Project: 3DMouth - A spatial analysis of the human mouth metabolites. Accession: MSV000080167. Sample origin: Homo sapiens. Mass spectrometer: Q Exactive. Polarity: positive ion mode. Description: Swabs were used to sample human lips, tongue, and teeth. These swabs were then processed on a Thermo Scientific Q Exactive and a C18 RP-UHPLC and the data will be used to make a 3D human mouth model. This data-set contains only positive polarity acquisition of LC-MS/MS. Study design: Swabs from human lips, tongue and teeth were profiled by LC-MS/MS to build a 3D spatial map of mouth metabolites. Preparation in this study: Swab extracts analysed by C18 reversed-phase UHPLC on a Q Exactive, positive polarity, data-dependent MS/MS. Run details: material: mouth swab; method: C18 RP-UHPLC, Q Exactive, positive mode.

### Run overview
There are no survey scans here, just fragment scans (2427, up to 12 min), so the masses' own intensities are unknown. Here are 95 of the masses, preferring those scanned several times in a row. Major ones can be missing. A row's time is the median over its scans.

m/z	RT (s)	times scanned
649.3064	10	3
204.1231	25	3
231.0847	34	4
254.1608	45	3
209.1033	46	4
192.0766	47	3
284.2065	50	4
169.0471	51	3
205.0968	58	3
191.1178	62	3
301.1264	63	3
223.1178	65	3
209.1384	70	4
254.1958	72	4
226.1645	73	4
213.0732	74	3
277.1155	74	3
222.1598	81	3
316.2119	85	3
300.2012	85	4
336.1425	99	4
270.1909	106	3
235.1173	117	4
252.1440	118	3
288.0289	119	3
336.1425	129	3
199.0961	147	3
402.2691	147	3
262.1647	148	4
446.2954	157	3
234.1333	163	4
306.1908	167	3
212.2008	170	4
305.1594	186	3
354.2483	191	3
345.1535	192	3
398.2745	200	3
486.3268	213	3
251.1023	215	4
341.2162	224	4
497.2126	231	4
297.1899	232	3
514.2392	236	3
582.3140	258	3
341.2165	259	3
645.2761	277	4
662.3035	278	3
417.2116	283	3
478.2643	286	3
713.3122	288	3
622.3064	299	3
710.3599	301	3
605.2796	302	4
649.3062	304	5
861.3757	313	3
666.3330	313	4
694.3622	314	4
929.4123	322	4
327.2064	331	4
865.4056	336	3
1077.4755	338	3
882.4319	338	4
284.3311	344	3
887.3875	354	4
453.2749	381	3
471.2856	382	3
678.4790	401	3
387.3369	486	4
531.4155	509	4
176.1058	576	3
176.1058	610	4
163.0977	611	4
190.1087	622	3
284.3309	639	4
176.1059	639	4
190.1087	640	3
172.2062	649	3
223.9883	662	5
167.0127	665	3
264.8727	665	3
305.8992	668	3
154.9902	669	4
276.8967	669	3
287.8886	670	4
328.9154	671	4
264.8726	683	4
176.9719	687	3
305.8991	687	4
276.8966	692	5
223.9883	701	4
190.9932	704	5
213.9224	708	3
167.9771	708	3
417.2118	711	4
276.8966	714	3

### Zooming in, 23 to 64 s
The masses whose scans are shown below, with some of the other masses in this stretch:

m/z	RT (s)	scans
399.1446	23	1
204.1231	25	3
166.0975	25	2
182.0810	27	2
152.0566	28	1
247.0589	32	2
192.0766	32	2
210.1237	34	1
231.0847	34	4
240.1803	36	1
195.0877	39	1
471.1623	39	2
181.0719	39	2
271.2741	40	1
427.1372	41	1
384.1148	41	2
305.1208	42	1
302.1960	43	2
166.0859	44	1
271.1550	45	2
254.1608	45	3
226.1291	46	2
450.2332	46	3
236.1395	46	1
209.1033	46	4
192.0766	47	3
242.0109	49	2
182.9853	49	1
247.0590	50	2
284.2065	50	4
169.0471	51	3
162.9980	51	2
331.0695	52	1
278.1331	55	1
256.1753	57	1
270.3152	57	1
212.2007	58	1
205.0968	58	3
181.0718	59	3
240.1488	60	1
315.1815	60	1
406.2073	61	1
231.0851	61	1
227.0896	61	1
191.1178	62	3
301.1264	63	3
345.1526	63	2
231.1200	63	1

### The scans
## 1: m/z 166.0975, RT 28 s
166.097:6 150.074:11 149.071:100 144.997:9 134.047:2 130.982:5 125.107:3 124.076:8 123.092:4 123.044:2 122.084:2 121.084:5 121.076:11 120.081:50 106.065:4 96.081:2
Ion C8H12N3O+, likely [M+H]+ of C8H11N3O; structure open.
Candidates for C8H11N3O [M+H]+, with the chance of each:
(3-amino-4-methylphenyl)urea, Cc1ccc(NC(N)=O)cc1N, p=0.25
(5-amino-2-methylphenyl)urea, Cc1ccc(N)cc1NC(N)=O, p=0.11
(3-amino-2-methylphenyl)urea, Cc1c(N)cccc1NC(N)=O, p=0.03
something else, p=0.61
Peak formulas, by exact mass:
121.076: C7H9N2+
123.092: C7H11N2+
124.076: C7H10NO+
149.071: C8H9N2O+
166.097: C8H12N3O+ precursor

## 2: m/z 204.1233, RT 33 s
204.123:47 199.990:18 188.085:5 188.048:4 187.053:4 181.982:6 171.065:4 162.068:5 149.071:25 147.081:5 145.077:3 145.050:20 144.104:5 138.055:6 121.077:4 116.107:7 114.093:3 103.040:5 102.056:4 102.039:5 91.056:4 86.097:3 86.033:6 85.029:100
Ion formula C9H18NO4+; adduct and structure open.
Peak formulas, by exact mass:
85.029: C4H5O2+
102.056: C4H8NO2+
103.040: C4H7O3+
116.107: C6H14NO+
138.055: C7H8NO2+
145.050: C6H9O4+
204.123: C9H18NO4+ precursor

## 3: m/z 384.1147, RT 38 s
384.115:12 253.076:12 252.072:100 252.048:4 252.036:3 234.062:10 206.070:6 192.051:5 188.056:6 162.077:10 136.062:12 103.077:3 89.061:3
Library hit: S-N6-succinyladenosine; C14H17N5O8; [M+H]+; O=C(O)CC(Nc1ncnc2c1ncn2C1OC(CO)C(O)C1O)C(=O)O. Belongs to Nucleosides, nucleotides, and analogues / Purine nucleosides.
Peak formulas, by exact mass:
206.070: C13H8N3+
384.115: C14H18N5O8+ precursor

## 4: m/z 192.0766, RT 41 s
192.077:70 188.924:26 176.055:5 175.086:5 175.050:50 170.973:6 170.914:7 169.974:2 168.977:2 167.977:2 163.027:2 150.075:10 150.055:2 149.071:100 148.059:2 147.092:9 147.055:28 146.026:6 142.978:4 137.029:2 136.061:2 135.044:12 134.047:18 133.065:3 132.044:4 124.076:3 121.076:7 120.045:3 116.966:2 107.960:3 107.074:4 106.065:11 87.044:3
Ion formula C9H10N3O2+; adduct and structure open.
Peak formulas, by exact mass:
106.065: C7H8N+
121.076: C7H9N2+
132.044: C8H6NO+
135.044: C8H7O2+
147.055: C8H7N2O+
149.071: C8H9N2O+
175.050: C9H7N2O2+
192.077: C9H10N3O2+ precursor

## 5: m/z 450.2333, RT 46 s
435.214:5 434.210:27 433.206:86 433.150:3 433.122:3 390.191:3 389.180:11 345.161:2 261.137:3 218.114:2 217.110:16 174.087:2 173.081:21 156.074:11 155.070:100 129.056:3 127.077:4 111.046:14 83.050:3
[M+NH4]+ of C20H32O10, probably 1,4,7,14,17,20-hexaoxacyclohexacosane-8,13,21,26-tetrone, O=C1CCCCC(=O)OCCOCCOC(=O)CCCCC(=O)OCCOCCO1. Likely class: Carboxylic acids and derivatives.
Candidates for C20H32O10 [M+NH4]+, with the chance of each:
1,4,7,14,17,20-hexaoxacyclohexacosane-8,13,21,26-tetrone, O=C1CCCCC(=O)OCCOCCOC(=O)CCCCC(=O)OCCOCCO1, p=0.74
something else, p=0.26
Peak formulas, by exact mass:
111.046: C6H7O2+
389.180: C18H29O9+
433.206: C20H33O10+

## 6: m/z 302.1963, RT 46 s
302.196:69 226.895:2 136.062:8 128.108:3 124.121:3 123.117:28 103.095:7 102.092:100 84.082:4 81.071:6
[M+H]+ of C15H27NO5; best candidate, uncertain: CC1(C)CC(OC(=O)CCC(=O)O)CC(C)(C)N1CCO.
Candidates for C15H27NO5 [M+H]+, with the chance of each:
CC1(C)CC(OC(=O)CCC(=O)O)CC(C)(C)N1CCO, p=0.65
CC1(C)CC(O)CC(C)(C)N1CCOC(=O)CCC(=O)O, p=0.05
CCON1C(C)(C)CC(OC(=O)CCC(=O)O)CC1(C)C, p=0.04
CC(O)N1C(C)(C)CC(OC(=O)CCC(=O)O)CC1(C)C, p=0.03
something else, p=0.23
Peak formulas, by exact mass:
81.071: C6H9+
84.082: C5H10N+
102.092: C5H12NO+
123.117: C9H15+
136.062: C4H10NO4+
302.196: C15H28NO5+ precursor

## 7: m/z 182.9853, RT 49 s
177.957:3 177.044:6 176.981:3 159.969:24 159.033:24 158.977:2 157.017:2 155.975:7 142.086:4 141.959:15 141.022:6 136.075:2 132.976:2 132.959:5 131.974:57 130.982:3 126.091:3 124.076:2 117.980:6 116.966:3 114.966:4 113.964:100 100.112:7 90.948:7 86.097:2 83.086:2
Likely inorganic or metal-containing ion.

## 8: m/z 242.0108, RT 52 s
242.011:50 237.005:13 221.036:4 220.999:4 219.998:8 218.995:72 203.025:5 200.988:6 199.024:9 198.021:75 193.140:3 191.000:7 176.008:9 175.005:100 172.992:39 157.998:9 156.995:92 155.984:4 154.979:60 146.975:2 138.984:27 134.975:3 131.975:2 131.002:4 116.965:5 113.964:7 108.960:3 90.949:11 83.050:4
Likely iron adduct ion: FeC8H12NO4+.

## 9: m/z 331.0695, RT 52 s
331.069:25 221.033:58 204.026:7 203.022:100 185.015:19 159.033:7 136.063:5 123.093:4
Tentative formulas, best first: C12H16N2O7P+, score 0.63; C13H16ClN2O6+, score 0.11; C11H15N4O6S+, score 0.09. The first would be C12H15N2O7P as [M+H]+. Under C12H16N2O7P+: peaks explained: 221.033 C6H10N2O5P+, 203.022 C6H8N2O4P+. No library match.

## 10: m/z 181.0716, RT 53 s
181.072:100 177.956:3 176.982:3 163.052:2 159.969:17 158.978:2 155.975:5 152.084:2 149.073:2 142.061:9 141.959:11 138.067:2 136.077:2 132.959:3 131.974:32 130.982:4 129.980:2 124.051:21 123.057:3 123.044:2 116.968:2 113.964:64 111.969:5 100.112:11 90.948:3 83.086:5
Ion formula C7H9N4O2+; adduct and structure open. Much of the strong signal is not assigned to this ion.

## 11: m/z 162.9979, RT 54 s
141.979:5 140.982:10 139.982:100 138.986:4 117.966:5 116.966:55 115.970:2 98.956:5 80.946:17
Likely inorganic or metal-containing ion.

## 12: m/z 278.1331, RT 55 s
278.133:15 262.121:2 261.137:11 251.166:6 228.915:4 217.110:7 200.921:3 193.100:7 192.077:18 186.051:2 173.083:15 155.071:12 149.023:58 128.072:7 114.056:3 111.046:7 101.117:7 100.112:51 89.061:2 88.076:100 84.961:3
Fragments with one fitting formula: 100.112 C6H14N+, 88.076 C4H10NO+. No confident formula. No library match.

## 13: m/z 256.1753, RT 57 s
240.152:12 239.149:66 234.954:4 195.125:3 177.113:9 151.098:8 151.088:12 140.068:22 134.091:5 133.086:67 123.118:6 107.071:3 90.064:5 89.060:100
[M+NH4]+ of C10H22O6, probably pentaethylene glycol, OCCOCCOCCOCCOCCO. Likely class: Organooxygen compounds.
Candidates for C10H22O6 [M+NH4]+, with the chance of each:
pentaethylene glycol, OCCOCCOCCOCCOCCO, p=0.89
something else, p=0.11
Peak formulas, by exact mass:
89.060: C4H9O2+
123.118: C9H15+
151.098: C6H15O4+
177.113: C8H17O4+
239.149: C10H23O6+

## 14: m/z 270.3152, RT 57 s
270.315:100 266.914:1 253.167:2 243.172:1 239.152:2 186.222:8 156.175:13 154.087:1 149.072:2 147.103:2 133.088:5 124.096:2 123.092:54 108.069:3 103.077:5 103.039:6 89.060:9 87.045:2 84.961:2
Best ion formula, uncertain: C18H40N+. This scan alone may not settle the call.

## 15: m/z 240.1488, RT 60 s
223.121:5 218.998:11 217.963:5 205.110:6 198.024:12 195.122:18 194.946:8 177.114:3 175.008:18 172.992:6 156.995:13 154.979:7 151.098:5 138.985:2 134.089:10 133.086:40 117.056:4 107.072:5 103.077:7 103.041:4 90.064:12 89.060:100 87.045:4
Fragments with one fitting formula: 103.077 C5H11O2+, 89.060 C4H9O2+. No confident formula. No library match.

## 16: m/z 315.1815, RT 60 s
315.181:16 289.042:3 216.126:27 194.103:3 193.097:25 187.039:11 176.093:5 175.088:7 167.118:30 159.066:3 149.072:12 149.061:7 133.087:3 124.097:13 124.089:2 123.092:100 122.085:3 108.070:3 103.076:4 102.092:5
Best ion formula, uncertain: C16H27O6+. This spectrum alone may not be enough to confirm it. Much of the strong signal is not assigned to this ion.

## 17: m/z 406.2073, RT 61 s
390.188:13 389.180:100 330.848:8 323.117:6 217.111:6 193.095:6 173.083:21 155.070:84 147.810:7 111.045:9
[M+NH4]+ of C18H28O9; a weak lead is 1,4,7,14,17-pentaoxacyclotricosane-8,13,18,23-tetrone, O=C1CCCCC(=O)OCCOC(=O)CCCCC(=O)OCCOCCO1 or something close to it. Likely class: Carboxylic acids and derivatives.
Candidates for C18H28O9 [M+NH4]+, with the chance of each:
1,4,7,14,17-pentaoxacyclotricosane-8,13,18,23-tetrone, O=C1CCCCC(=O)OCCOC(=O)CCCCC(=O)OCCOCCO1, p=0.38
something else, p=0.62
Peak formulas, by exact mass:
111.045: C6H7O2+
389.180: C18H29O9+

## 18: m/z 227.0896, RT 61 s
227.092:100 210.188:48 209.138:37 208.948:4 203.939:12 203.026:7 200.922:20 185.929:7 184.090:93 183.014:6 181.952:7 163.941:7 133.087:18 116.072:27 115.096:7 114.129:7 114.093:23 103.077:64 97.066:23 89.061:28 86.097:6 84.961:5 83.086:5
Likely inorganic or metal-containing ion. This scan alone may not settle the call.

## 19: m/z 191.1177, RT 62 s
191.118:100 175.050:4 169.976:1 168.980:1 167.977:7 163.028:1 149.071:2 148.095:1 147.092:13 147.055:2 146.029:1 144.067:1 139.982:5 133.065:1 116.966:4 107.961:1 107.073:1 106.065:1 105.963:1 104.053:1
Best ion formula, uncertain: C11H15N2O+. This scan alone may not settle the call.

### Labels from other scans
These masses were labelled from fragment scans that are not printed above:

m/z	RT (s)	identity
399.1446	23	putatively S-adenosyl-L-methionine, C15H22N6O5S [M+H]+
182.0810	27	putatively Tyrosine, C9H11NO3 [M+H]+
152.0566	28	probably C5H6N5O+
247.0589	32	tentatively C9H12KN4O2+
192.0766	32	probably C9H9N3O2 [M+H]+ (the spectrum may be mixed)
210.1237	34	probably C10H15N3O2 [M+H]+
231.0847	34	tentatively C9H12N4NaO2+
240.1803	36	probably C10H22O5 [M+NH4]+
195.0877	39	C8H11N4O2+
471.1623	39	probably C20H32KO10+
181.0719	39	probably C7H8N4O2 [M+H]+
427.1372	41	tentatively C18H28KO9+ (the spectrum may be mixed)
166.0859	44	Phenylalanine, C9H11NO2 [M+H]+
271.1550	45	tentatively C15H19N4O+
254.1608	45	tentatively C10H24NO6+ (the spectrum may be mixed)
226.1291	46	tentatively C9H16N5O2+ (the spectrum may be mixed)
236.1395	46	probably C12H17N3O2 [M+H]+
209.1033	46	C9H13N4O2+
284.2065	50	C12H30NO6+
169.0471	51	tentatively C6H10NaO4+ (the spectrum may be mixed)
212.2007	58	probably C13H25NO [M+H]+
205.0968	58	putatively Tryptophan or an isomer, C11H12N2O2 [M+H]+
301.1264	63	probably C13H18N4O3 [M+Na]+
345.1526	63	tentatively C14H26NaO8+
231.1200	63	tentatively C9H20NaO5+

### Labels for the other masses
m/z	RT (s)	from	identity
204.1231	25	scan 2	C9H18NO4+
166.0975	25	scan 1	probably C8H11N3O [M+H]+
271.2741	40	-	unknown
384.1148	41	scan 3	putatively S-N6-succinyladenosine, C14H17N5O8 [M+H]+
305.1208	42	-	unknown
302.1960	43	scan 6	tentatively CC1(C)CC(OC(=O)CCC(=O)O)CC(C)(C)N1CCO, C15H27NO5 [M+H]+, usually a lab contaminant
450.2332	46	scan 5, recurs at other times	likely 1,4,7,14,17,20-hexaoxacyclohexacosane-8,13,21,26-tetrone, C20H32O10 [M+NH4]+, usually a lab contaminant (perhaps background, or a peak's tail)
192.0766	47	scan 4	C9H10N3O2+
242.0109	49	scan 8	probably an iron adduct ion
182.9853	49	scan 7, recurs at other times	probably an inorganic or metal-containing ion (perhaps background, or a peak's tail)
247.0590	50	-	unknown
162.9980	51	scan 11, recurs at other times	probably an inorganic or metal-containing ion (perhaps background, or a peak's tail)
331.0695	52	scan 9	unknown
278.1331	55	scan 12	unknown
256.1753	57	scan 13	likely pentaethylene glycol, C10H22O6 [M+NH4]+, usually a lab contaminant
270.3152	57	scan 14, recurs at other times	tentatively C18H40N+ (perhaps background, or a peak's tail)
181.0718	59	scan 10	probably C7H9N4O2+ (the spectrum may be mixed)
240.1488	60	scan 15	unknown
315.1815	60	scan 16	tentatively C16H27O6+ (the spectrum may be mixed)
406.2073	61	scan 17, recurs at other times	tentatively 1,4,7,14,17-pentaoxacyclotricosane-8,13,18,23-tetrone or an isomer, C18H28O9 [M+NH4]+, usually a lab contaminant (perhaps background, or a peak's tail)
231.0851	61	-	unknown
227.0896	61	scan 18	probably an inorganic or metal-containing ion
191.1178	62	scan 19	tentatively C11H15N2O+